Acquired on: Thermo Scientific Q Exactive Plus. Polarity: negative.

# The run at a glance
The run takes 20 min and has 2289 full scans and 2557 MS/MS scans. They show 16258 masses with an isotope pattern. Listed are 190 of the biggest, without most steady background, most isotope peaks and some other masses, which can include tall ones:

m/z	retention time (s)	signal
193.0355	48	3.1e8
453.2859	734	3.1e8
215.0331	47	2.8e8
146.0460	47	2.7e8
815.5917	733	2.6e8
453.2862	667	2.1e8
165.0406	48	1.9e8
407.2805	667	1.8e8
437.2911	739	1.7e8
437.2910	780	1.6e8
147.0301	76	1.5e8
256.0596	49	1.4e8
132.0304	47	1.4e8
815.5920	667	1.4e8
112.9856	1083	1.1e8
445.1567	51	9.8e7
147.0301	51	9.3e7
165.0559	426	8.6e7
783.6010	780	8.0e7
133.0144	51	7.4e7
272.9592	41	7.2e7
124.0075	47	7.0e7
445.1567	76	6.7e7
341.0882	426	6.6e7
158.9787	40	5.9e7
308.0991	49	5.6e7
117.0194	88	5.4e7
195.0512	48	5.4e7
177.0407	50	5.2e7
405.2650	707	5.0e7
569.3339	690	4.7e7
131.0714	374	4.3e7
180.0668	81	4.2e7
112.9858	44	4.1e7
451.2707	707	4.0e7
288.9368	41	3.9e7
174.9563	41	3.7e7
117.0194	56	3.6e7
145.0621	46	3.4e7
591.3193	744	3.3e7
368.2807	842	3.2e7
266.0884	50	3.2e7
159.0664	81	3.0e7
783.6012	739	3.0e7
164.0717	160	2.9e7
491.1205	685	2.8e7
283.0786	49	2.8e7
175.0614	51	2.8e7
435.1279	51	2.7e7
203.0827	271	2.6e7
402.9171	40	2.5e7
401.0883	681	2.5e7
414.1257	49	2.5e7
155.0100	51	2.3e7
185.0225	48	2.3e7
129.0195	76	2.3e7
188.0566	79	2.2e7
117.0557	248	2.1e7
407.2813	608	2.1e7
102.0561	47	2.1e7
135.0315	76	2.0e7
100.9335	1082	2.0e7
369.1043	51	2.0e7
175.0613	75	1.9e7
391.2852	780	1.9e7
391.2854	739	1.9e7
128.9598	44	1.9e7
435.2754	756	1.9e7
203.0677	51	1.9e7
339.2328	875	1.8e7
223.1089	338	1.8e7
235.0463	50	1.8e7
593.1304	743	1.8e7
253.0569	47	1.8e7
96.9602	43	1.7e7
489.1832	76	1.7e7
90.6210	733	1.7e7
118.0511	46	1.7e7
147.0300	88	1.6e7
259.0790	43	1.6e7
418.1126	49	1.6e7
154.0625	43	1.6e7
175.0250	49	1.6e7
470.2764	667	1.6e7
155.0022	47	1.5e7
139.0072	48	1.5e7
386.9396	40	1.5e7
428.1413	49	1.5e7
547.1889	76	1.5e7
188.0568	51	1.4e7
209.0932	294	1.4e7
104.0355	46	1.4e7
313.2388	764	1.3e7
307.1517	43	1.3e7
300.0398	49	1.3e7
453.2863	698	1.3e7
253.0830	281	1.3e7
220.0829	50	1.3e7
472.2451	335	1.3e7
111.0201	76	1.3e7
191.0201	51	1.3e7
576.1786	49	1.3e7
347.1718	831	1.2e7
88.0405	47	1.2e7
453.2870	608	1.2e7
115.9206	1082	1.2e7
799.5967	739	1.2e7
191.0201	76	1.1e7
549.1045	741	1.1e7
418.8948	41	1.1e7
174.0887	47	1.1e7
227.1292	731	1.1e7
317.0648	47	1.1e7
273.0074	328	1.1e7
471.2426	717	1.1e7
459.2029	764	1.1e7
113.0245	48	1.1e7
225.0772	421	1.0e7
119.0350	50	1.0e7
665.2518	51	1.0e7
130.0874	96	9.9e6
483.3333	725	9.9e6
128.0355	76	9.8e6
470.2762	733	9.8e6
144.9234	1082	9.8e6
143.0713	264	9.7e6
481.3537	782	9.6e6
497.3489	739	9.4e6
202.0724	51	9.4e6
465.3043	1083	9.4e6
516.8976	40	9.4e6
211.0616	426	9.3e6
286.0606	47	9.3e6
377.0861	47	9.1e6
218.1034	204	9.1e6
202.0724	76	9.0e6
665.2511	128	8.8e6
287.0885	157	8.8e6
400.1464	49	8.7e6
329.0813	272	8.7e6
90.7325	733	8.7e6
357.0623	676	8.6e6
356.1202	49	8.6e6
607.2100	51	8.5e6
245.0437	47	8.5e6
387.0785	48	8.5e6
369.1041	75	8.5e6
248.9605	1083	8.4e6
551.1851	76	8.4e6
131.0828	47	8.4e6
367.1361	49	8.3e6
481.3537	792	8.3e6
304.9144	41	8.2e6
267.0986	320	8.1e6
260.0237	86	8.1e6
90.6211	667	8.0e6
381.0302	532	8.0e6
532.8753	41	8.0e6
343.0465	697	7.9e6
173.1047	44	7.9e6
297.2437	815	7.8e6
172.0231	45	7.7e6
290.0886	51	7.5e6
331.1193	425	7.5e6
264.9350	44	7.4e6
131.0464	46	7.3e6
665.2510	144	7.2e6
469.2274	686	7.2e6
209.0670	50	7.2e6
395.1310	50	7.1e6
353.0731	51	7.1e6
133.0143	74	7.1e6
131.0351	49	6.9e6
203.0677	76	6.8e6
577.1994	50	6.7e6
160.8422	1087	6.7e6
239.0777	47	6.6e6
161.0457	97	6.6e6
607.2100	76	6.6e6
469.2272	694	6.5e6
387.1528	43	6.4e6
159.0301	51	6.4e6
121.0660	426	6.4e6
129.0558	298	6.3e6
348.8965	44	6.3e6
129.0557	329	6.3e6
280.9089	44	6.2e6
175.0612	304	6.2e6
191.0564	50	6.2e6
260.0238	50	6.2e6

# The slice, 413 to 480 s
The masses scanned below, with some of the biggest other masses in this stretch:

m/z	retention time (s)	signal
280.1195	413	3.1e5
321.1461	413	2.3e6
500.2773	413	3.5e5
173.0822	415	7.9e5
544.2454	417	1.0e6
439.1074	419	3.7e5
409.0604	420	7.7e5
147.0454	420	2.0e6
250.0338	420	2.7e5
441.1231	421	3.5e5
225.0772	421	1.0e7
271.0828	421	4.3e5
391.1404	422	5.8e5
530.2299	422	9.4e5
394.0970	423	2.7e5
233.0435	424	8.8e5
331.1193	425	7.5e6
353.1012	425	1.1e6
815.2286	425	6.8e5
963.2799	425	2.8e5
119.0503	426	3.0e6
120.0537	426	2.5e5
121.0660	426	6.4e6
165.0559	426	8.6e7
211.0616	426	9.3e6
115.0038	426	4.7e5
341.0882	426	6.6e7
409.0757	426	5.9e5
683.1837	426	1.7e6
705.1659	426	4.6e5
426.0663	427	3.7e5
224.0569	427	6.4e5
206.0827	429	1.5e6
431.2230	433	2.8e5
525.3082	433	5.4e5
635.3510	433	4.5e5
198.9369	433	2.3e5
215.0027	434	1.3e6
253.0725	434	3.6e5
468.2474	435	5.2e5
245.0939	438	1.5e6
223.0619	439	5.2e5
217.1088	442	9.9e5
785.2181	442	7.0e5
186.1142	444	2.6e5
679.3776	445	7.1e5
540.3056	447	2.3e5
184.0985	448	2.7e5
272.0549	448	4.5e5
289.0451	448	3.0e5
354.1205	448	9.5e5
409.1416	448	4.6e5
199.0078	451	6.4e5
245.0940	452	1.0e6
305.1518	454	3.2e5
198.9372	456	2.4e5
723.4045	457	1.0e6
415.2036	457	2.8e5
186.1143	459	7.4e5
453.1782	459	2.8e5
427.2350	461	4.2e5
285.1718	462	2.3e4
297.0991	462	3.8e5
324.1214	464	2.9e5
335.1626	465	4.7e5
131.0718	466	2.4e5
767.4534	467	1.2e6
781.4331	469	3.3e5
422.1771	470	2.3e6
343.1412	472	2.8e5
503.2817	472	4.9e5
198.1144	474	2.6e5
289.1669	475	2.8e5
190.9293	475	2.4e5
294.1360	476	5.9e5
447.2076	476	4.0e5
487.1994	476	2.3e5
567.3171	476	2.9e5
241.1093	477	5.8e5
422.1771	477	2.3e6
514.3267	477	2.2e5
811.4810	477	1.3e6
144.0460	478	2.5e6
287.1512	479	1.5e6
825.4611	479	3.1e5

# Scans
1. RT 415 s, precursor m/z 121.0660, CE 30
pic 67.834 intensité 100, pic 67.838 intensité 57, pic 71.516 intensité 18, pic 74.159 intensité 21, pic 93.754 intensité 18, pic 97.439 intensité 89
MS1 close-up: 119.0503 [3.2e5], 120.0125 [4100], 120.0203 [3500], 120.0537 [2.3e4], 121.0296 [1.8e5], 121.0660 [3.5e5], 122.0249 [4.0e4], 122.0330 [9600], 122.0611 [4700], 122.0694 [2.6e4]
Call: Ion formula C8H9O-; adduct and structure open. This scan alone may not settle the call. Much of the strong signal is not assigned to this ion.

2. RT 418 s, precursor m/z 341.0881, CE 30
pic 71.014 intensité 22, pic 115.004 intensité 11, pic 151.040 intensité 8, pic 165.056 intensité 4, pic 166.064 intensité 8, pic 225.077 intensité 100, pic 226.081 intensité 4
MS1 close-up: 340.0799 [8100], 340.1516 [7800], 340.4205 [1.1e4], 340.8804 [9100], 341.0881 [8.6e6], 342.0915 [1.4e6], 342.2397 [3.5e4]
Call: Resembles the [M-H]- spectrum of Sinapoyl malate (COc1cc(C=CC(=O)OC(CC(=O)O)C(=O)O)cc(OC)c1O, m/z 339.0722); the precursor differs by +H2. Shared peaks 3, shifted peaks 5. Likely C15H18O9, observed as [M-H]-. Probably two more hydrogens (a reduced form); the site is not known. Treat the relationship as a lead only.
Peak assignments:
- 71.014: C3H3O2-
- 115.004: C4H3O4-
- 151.040: C8H7O3-
- 165.056: C9H9O3-
- 225.077: C11H13O5-

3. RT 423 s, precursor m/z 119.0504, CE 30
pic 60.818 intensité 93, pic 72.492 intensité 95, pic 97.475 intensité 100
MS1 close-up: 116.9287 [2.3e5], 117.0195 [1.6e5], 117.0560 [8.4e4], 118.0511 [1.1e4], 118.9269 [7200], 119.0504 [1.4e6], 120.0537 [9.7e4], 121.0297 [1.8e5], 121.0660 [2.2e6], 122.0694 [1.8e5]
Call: Ion formula C8H7O-; adduct and structure open. Another ion of the same compound would help confirm this. Much of the strong signal is not assigned to this ion.

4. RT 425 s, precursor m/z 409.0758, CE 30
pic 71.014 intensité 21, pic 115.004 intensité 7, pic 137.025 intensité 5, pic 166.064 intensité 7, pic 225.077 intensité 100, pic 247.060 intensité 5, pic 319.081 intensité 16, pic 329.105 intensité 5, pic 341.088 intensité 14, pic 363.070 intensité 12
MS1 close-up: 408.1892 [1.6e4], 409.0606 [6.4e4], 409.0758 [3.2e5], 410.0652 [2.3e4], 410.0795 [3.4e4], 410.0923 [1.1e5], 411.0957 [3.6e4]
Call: Elutes with scan 2, and together they fit one molecule, C15H18O9, as [M-H]- there and [M-H+HCOONa]- here. That would make the ion C16H18NaO11-.
Peak assignments:
- 71.014: C3H3O2-
- 115.004: C4H3O4-
- 137.025: C7H5O3-
- 225.077: C11H13O5-
- 319.081: C14H16NaO7-
- 341.088: C15H17O9-
- 363.070: C15H16NaO9-

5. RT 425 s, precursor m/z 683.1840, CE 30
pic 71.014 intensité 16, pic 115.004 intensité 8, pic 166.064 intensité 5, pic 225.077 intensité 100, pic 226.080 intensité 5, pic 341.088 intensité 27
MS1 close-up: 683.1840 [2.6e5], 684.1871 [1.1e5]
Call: Appears at about the same time as scan 2, and together they fit one molecule, C15H18O9, as [M-H]- there and [2M-H]- here. So this ion is probably C30H35O18-.
Peak assignments:
- 71.014: C3H3O2-
- 115.004: C4H3O4-
- 225.077: C11H13O5-
- 341.088: C15H17O9-

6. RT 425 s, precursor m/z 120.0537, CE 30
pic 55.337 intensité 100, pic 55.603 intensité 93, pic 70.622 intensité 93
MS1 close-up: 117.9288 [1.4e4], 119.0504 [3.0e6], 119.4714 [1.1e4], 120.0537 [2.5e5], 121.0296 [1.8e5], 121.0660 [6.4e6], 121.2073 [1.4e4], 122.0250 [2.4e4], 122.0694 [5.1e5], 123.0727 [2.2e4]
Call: Tentative composition C8H7O-. What was isolated is the M+1 isotope of that ion.

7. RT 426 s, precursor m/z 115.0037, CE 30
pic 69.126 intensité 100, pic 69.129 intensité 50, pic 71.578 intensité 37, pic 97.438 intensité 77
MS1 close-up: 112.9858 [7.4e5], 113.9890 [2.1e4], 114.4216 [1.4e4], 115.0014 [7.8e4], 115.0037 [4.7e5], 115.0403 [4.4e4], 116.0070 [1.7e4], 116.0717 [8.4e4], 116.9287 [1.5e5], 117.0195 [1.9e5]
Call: Appears at about the same time as scan 2, which has this ion among its fragments, so it may be a piece broken off in the ion source. Without that clue: Tentative composition C4H3O4-. May be an in-source fragment. Much of the strong signal is not assigned to this ion.

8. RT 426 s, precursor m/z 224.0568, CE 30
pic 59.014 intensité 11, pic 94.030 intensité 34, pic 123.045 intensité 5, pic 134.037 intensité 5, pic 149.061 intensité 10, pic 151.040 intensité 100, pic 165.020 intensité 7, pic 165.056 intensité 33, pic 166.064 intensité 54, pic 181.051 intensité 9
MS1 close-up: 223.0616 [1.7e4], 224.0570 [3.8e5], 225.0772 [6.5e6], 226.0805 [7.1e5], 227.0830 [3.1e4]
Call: Tentative composition C10H10NO5-.
Peak assignments:
- 59.014: C2H3O2-
- 94.030: C5H4NO-
- 123.045: C7H7O2-
- 149.061: C9H9O2-
- 151.040: C8H7O3-
- 165.020: C8H5O4-
- 165.056: C9H9O3-
- 166.064: C9H10O3-•
- 181.051: C9H9O4-
Chance of each structure:
- 3-(4-methoxy-1,3,2-benzodioxazol-6-yl)propanoic acid, COc1cc(CCC(=O)O)cc2c1ONO2 as [M-H]-, p=0.13
- 2-hydroxy-2-(4-hydroxy-3-methoxyphenyl)acetonitrile, COc1cc(C(O)C#N)ccc1O as [M+HCOO]-, p=0.06
- other, p=0.81

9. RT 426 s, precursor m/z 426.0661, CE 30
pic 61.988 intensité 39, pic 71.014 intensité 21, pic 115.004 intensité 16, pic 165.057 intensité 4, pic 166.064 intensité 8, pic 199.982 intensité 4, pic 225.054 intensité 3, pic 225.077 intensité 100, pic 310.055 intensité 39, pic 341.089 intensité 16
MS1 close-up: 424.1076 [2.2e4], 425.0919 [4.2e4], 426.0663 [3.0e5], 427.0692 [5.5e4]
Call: Formula candidates: C21H16NO7S- 0.48. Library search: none.

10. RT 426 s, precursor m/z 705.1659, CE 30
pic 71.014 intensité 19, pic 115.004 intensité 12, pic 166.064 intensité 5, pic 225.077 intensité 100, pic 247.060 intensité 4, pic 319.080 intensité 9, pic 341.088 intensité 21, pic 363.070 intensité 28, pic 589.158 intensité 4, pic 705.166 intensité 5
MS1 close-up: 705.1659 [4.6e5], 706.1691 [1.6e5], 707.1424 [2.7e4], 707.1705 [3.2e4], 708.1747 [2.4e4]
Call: Elutes with scan 2, and the two masses fit one molecule, C15H18O9, as [M-H]- there and [2M+Na-2H]- here. So this ion is probably C30H34NaO18-.
Peak assignments:
- 71.014: C3H3O2-
- 115.004: C4H3O4-
- 225.077: C11H13O5-
- 319.080: C14H16NaO7-
- 341.088: C15H17O9-
- 363.070: C15H16NaO9-
- 589.158: C28H29O14-
- 705.166: C30H34NaO18- precursor

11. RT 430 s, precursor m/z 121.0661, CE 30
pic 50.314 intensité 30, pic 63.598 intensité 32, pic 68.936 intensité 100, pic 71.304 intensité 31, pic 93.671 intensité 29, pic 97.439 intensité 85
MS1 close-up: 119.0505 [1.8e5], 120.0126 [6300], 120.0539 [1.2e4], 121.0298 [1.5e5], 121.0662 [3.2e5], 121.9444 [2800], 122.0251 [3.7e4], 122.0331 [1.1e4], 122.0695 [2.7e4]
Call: Ion formula C8H9O-; adduct and structure open. May be an in-source fragment. Much of the strong signal is not assigned to this ion.

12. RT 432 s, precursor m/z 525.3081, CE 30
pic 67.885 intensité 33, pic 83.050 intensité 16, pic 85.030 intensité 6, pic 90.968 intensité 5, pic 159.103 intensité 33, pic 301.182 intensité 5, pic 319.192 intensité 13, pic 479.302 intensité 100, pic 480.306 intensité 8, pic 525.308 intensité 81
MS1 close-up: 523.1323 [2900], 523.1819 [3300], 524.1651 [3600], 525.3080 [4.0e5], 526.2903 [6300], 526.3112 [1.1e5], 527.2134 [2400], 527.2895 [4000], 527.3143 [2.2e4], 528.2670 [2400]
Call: Ion formula C28H45O9-; adduct and structure open.
Peak assignments:
- 83.050: C5H7O-
- 85.030: C4H5O2-
- 159.103: C8H15O3-
- 301.182: C19H25O3-
- 319.192: C19H27O4-
- 479.302: C27H43O7-
- 525.308: C28H45O9- precursor

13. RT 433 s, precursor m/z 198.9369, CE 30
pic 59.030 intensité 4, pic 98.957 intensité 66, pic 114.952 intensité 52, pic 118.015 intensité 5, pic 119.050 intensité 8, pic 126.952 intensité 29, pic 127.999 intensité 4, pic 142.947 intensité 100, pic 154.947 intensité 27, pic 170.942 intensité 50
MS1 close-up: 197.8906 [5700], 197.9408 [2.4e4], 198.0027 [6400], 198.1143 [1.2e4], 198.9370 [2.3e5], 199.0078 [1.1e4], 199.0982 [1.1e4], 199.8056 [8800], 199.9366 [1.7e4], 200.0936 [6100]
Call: Likely inorganic or metal-containing ion.

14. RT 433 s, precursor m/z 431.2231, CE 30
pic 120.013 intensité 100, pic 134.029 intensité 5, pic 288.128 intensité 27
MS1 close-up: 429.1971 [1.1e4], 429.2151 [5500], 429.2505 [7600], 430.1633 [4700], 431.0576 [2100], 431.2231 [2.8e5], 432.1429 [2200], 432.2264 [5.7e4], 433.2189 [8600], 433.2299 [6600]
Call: Formula candidates: C20H35N2O6S- 0.32. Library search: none.

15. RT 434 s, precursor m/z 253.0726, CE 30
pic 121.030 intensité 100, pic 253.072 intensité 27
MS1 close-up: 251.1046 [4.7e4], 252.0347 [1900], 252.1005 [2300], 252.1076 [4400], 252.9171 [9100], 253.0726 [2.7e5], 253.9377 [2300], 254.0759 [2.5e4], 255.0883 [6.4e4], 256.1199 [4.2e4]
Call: Tentative composition C12H13O6-.
Peak assignments:
- 121.030: C7H5O2-
- 253.072: C12H13O6- precursor
Chance of each structure for C12H14O6 [M-H]-:
- 4-[2-(2-hydroxyethoxy)ethoxycarbonyl]benzoic acid, O=C(O)c1ccc(C(=O)OCCOCCO)cc1, p=0.18
- 4-(2,4-dihydroxybutoxycarbonyl)benzoic acid, O=C(O)c1ccc(C(=O)OCC(O)CCO)cc1, p=0.03
- other, p=0.79

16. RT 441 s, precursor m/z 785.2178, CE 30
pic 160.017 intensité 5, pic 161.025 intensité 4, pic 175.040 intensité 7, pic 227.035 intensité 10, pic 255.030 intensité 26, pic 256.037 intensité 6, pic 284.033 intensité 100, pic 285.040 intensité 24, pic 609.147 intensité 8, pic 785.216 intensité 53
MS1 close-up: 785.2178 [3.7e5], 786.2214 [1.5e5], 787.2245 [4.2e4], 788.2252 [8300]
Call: Ion C34H41O21-, likely [M-H]- of C34H42O21; structure open. Class: Flavonoids.
Peak assignments:
- 161.025: C9H5O3-
- 175.040: C10H7O3-
- 227.035: C13H7O4-
- 284.033: C15H8O6-•
- 285.040: C15H9O6-
- 609.147: C27H29O16-
- 785.216: C34H41O21- precursor

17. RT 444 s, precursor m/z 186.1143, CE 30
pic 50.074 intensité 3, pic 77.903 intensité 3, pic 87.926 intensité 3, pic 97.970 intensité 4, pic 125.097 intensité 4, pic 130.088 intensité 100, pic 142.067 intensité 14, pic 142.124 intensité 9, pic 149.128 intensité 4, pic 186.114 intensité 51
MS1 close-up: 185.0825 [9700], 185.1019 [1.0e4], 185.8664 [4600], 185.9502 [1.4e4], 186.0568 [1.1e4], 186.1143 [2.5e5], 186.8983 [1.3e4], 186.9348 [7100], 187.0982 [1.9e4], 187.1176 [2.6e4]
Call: Ion C9H16NO3-, likely [M-H]- of C9H17NO3; structure open. This scan alone may not settle the call.
Peak assignments:
- 130.088: C6H12NO2-
- 142.124: C8H16NO-
- 186.114: C9H16NO3- precursor

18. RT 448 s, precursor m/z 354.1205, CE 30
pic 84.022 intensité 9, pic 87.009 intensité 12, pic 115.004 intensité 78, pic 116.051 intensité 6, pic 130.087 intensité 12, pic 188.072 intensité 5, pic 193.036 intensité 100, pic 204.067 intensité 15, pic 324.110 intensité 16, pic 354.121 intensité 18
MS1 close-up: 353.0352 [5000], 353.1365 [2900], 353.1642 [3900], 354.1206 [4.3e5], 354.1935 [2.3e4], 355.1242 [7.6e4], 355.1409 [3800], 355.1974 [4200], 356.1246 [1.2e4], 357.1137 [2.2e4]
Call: C16H20NO8- fits the precursor's mass; [M-H]- of C16H21NO8. Structure not assigned.
Peak assignments:
- 87.009: C3H3O3-
- 115.004: C4H3O4-
- 116.051: C8H6N-
- 130.087: C6H12NO2-
- 188.072: C11H10NO2-
- 193.036: C6H9O7-
- 204.067: C11H10NO3-
- 324.110: C15H18NO7-
- 354.121: C16H20NO8- precursor

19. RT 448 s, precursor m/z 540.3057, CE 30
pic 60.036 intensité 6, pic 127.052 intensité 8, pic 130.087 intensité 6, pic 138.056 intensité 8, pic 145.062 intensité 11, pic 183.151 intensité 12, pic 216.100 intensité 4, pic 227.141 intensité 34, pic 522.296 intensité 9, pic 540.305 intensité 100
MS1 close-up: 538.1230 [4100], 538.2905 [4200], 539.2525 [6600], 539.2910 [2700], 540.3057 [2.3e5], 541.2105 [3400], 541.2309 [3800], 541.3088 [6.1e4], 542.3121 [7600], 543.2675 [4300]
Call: No formula scored well. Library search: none.

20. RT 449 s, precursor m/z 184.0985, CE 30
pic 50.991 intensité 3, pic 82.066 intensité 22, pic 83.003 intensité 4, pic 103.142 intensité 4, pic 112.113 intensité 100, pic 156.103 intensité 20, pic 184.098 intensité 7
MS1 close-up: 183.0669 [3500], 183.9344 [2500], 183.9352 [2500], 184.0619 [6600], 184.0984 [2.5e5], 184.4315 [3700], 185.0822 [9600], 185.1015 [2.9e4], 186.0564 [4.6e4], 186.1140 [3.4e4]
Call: Tentative composition C9H14NO3-.
Peak assignments:
- 82.066: C5H8N-
- 112.113: C7H14N-
- 156.103: C8H14NO2-
- 184.098: C9H14NO3- precursor

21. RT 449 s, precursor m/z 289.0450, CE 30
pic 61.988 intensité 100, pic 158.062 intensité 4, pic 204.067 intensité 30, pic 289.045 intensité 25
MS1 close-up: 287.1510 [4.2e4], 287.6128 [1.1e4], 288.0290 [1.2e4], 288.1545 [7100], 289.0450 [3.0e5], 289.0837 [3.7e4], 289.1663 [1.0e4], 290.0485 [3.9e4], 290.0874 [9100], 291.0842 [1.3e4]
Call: Tentative composition C11H10N2NaO6-. Another ion of the same compound would help confirm this.

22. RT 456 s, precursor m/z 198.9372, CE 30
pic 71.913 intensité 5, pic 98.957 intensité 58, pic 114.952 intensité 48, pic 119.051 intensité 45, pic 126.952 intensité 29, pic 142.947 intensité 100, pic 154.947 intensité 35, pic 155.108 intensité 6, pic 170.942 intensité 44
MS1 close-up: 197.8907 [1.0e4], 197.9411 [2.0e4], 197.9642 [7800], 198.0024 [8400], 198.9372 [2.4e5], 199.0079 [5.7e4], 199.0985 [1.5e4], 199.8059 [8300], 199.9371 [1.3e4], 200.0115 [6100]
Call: Likely inorganic or metal-containing ion.

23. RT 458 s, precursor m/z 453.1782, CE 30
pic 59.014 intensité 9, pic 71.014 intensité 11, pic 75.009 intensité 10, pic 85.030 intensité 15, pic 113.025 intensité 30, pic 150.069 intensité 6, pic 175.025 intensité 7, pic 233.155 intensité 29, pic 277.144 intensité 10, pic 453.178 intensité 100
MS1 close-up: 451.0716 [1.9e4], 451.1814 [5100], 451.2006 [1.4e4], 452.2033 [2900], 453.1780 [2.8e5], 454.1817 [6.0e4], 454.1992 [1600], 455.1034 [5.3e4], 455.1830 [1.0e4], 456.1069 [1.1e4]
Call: C22H30O10, seen as [M-H]-. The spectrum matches alpha-CEHC glucuronide, Cc1c(C)c2c(c(C)c1OC1OC(C(=O)O)C(O)C(O)C1O)CCC(C)(CCC(=O)O)O2 (MSI level 2). Regioisomers cannot be ruled out by MS2.
Peak assignments:
- 59.014: C2H3O2-
- 71.014: C3H3O2-
- 75.009: C2H3O3-
- 85.030: C4H5O2-
- 113.025: C5H5O3-
- 150.069: C9H10O2-•
- 175.025: C6H7O6-
- 233.155: C15H21O2-
- 277.144: C16H21O4-
- 453.178: C22H29O10- precursor

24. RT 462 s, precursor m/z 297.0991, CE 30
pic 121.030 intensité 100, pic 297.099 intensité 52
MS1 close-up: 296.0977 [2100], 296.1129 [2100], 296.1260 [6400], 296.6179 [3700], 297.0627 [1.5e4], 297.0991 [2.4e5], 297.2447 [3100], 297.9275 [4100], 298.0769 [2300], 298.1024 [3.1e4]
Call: Ion C14H17O7-, likely [M-H]- of C14H18O7; structure open. Class: Benzene and substituted derivatives.
Peak assignments:
- 121.030: C7H5O2-
- 297.099: C14H17O7- precursor
Chance of each structure for C14H18O7 [M-H]-:
- 4-[2-[2-(2-hydroxyethoxy)ethoxy]ethoxycarbonyl]benzoic acid, O=C(O)c1ccc(C(=O)OCCOCCOCCO)cc1, p=0.49
- 3-[2-[2-(2-hydroxyethoxy)ethoxy]ethoxycarbonyl]benzoic acid, O=C(O)c1cccc(C(=O)OCCOCCOCCO)c1, p=0.12
- other, p=0.39

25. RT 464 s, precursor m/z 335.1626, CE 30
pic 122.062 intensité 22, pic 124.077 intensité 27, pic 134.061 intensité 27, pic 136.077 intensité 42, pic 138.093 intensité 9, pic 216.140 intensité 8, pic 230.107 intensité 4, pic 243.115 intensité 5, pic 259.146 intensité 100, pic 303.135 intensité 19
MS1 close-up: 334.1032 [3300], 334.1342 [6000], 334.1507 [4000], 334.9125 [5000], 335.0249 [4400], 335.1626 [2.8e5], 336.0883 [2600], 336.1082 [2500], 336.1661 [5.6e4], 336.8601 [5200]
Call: Ion C17H23N2O5-, likely [M-H]- of C17H24N2O5; structure open.
Peak assignments:
- 122.062: C7H8NO-
- 124.077: C7H10NO-
- 134.061: C8H8NO-
- 136.077: C8H10NO-
- 138.093: C8H12NO-
- 216.140: C14H18NO-
- 243.115: C14H15N2O2-
- 259.146: C15H19N2O2-
- 303.135: C16H19N2O4-

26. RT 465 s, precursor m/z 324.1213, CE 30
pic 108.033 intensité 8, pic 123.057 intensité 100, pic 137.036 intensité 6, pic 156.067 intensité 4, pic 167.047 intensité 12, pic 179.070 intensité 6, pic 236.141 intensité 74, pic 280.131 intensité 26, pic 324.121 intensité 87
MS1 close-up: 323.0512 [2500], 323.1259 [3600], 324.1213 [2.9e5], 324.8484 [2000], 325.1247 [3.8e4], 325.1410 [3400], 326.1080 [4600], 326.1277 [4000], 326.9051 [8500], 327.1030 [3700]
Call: Ion C14H18N3O6-, likely [M-H]- of C14H19N3O6; structure open.
Peak assignments:
- 123.057: C6H7N2O-
- 137.036: C6H5N2O2-
- 167.047: C7H7N2O3-
- 236.141: C12H18N3O2-
- 280.131: C13H18N3O4-
- 324.121: C14H18N3O6- precursor

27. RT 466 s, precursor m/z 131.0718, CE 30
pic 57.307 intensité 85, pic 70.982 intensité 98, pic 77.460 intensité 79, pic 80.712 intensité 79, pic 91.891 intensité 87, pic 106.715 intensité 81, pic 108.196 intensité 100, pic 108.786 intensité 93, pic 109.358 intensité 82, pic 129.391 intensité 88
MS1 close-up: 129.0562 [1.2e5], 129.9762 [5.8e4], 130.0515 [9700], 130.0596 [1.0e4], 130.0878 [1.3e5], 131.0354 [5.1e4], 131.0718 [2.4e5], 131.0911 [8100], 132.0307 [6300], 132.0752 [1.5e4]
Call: Ion formula C6H11O3-; adduct and structure open. This scan alone may not settle the call. Much of the strong signal is not assigned to this ion.

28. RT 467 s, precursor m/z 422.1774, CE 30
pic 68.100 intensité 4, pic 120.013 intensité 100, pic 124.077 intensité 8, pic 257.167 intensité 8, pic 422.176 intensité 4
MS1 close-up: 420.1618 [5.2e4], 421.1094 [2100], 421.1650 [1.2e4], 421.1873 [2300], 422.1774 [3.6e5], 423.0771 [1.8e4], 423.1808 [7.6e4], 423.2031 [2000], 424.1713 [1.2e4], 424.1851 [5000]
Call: Ion C20H28N3O5S-, likely [M-H]- of C20H29N3O5S; structure open.
Peak assignments:
- 120.013: C3H6NO2S-
- 124.077: C7H10NO-
- 257.167: C16H21N2O-
- 422.176: C20H28N3O5S- precursor

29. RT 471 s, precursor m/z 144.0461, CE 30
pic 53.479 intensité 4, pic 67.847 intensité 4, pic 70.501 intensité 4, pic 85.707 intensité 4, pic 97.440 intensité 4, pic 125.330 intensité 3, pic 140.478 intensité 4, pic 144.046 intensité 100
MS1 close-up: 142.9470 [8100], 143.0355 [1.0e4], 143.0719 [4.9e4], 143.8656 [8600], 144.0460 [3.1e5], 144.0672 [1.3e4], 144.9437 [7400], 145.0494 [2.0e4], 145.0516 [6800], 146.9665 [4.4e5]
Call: Tentative composition C9H6NO-. This scan alone may not settle the call.

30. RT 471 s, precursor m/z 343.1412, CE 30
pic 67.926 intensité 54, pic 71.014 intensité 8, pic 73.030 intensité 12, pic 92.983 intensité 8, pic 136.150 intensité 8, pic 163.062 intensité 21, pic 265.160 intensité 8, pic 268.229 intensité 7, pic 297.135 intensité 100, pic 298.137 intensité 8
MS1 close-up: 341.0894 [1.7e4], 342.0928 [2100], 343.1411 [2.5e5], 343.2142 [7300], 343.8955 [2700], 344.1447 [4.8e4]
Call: Ion formula C16H23O8-; adduct and structure open. This scan alone may not settle the call.
Peak assignments:
- 71.014: C3H3O2-
- 73.030: C3H5O2-
- 163.062: C6H11O5-
- 297.135: C15H21O6-

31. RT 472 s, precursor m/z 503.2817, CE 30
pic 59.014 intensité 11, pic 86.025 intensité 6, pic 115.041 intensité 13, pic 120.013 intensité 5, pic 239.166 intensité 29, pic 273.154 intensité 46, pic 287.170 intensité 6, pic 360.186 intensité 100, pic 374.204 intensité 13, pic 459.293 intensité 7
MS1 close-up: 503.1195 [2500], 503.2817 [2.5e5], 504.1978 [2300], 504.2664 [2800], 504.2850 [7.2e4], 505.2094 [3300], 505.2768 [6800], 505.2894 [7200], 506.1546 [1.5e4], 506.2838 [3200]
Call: No formula scored well. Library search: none.

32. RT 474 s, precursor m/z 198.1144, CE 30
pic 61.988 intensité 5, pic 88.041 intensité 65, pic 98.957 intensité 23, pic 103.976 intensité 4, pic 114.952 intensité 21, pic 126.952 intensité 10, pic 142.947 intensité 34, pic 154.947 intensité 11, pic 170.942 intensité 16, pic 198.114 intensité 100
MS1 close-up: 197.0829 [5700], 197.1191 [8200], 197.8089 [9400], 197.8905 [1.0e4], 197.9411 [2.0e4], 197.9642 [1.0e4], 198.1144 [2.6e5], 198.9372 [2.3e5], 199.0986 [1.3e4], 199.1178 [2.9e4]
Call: No formula scored well. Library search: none.

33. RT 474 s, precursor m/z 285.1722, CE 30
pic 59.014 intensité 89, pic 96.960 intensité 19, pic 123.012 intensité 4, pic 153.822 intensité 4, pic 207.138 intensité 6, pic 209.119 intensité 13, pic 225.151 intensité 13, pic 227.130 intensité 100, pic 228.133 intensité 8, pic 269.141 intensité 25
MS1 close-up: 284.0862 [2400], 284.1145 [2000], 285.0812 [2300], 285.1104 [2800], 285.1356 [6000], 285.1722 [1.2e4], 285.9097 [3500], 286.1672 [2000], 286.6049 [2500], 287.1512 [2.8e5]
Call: Tentative composition C15H25O5-. This scan alone may not settle the call. The spectrum may be mixed.
Peak assignments:
- 59.014: C2H3O2-
- 209.119: C12H17O3-
- 227.130: C12H19O4-

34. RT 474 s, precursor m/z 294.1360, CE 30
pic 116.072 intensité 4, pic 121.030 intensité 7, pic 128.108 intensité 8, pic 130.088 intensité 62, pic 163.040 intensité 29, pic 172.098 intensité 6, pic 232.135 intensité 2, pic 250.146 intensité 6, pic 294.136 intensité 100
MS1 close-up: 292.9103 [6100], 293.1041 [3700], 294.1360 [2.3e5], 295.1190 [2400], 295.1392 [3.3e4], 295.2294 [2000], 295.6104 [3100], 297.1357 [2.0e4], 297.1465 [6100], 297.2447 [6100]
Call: Ion formula C15H20NO5-; adduct and structure open. Class: Carboxylic acids and derivatives.
Peak assignments:
- 116.072: C5H10NO2-
- 121.030: C7H5O2-
- 128.108: C7H14NO-
- 130.088: C6H12NO2-
- 163.040: C9H7O3-
- 172.098: C8H14NO3-
- 250.146: C14H20NO3-
- 294.136: C15H20NO5- precursor

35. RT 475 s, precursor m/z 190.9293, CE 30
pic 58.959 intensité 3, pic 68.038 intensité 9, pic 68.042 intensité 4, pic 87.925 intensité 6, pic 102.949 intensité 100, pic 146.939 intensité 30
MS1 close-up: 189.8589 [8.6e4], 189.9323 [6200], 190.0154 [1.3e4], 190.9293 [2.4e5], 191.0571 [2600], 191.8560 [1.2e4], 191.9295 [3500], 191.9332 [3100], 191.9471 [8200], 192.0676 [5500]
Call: Likely inorganic or metal-containing ion.

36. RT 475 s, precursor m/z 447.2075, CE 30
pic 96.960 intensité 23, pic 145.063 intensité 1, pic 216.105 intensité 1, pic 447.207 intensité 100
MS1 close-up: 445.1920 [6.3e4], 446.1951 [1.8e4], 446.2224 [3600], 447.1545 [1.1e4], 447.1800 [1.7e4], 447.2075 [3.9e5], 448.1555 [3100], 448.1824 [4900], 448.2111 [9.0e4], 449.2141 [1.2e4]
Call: Tentative composition C21H35O8S-. This scan alone may not settle the call.
Peak assignments:
- 96.960: HO4S-
- 447.207: C21H35O8S- precursor

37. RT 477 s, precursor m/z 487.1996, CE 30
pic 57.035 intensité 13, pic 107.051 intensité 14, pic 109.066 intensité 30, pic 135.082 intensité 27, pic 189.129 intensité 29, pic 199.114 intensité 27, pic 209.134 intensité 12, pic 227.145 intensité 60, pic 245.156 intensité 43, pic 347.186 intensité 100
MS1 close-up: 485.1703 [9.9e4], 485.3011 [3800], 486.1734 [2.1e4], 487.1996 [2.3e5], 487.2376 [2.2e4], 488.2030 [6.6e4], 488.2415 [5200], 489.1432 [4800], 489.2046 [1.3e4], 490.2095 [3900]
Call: Tentative composition C26H31O9-.
Peak assignments:
- 57.035: C3H5O-
- 109.066: C7H9O-
- 135.082: C9H11O-
- 189.129: C13H17O-
- 209.134: C16H17-
- 227.145: C16H19O-
- 347.186: C20H27O5-

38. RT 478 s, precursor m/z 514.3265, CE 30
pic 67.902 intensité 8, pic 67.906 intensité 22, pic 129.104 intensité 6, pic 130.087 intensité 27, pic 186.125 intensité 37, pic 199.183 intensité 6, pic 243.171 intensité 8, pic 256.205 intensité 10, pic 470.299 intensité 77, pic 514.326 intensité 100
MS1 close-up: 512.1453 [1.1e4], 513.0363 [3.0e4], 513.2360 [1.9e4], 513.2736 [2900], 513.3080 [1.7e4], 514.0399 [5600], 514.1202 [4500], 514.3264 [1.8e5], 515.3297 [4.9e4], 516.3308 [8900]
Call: No formula scored well. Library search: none.

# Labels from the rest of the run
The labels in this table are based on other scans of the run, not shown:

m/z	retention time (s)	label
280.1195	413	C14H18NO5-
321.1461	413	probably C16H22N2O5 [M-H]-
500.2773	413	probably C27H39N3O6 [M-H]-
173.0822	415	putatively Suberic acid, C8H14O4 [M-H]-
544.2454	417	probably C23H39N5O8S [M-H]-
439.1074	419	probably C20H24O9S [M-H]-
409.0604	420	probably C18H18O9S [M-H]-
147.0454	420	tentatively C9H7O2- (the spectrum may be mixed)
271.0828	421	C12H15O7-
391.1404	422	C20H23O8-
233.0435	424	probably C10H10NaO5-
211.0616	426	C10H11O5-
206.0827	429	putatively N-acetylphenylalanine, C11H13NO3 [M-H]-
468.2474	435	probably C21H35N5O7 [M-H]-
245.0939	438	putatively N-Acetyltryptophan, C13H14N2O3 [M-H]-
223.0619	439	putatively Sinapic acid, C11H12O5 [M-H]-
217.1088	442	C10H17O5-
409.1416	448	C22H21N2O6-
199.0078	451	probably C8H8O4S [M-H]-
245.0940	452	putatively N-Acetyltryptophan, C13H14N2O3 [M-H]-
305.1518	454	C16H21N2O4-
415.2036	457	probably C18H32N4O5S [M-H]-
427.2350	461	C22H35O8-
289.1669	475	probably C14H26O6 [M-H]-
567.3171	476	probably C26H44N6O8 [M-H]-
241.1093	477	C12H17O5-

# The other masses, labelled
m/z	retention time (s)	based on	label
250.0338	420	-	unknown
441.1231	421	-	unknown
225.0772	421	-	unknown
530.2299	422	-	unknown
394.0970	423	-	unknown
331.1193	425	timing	probably [2M-H]- of the molecule that gives 211.0616 (C9H10O3)
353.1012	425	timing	probably [2M+Na-2H]- of the molecule that gives 211.0616 (C9H10O3)
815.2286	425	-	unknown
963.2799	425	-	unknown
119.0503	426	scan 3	probably C8H7O- (the spectrum may be mixed)
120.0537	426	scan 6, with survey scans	probably an isotope peak of 119.0503
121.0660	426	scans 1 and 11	probably C8H9O- (the spectrum may be mixed)
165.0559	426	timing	probably [M-H]- of the molecule that gives 211.0616 (C9H10O3)
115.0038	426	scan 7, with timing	C4H3O4-, probably an in-source fragment of the molecule that gives 341.0882 (C15H18O9)
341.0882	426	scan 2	probably C15H18O9 [M-H]-
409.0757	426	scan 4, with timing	probably [M-H+HCOONa]- of the molecule that gives 341.0882 (C15H18O9)
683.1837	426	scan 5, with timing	probably [2M-H]- of the molecule that gives 341.0882 (C15H18O9)
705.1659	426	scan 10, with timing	probably [2M+Na-2H]- of the molecule that gives 341.0882 (C15H18O9)
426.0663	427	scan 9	unknown
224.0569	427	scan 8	tentatively C10H10NO5-
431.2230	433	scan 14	unknown
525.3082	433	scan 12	C28H45O9-
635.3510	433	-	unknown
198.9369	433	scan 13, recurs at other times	probably an inorganic or metal-containing ion (perhaps background, or a peak's tail)
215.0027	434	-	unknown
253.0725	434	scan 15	tentatively C12H13O6-
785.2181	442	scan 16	probably C34H42O21 [M-H]-
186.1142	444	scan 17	probably C9H17NO3 [M-H]-
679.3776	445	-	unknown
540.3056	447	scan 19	unknown
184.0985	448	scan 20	tentatively C9H14NO3-
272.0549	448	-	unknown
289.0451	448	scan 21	tentatively C11H10N2NaO6-
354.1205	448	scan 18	probably C16H21NO8 [M-H]-
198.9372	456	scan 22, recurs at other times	probably an inorganic or metal-containing ion (perhaps background, or a peak's tail)
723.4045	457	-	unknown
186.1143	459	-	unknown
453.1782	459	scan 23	putatively alpha-CEHC glucuronide or an isomer, C22H30O10 [M-H]-
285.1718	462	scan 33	tentatively C15H25O5- (the spectrum may be mixed)
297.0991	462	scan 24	probably C14H18O7 [M-H]-
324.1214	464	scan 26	probably C14H19N3O6 [M-H]-
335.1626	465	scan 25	probably C17H24N2O5 [M-H]-
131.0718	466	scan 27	probably C6H11O3- (the spectrum may be mixed)
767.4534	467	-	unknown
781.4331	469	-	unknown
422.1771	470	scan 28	probably C20H29N3O5S [M-H]-
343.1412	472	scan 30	probably C16H23O8-
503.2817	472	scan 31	unknown
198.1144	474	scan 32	unknown
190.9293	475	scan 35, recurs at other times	probably an inorganic or metal-containing ion (perhaps background, or a peak's tail)
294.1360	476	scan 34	C15H20NO5-
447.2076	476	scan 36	tentatively C21H35O8S-
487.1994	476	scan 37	tentatively C26H31O9-
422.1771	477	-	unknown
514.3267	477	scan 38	unknown
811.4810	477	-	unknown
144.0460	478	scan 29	tentatively C9H6NO-
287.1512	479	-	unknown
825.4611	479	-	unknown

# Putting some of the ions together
- At 426 s, 4 masses probably come from one molecule, C9H10O3: 211.0616 [M+HCOO]-, 165.0559 [M-H]-, 331.1193 [2M-H]- and 353.1012 [2M+Na-2H]-.
- At 426 s, 5 masses probably come from one molecule, C15H18O9: 341.0882 [M-H]-, 409.0757 [M-H+HCOONa]-, 683.1837 [2M-H]-, 705.1659 [2M+Na-2H]- and 115.0038 fragment.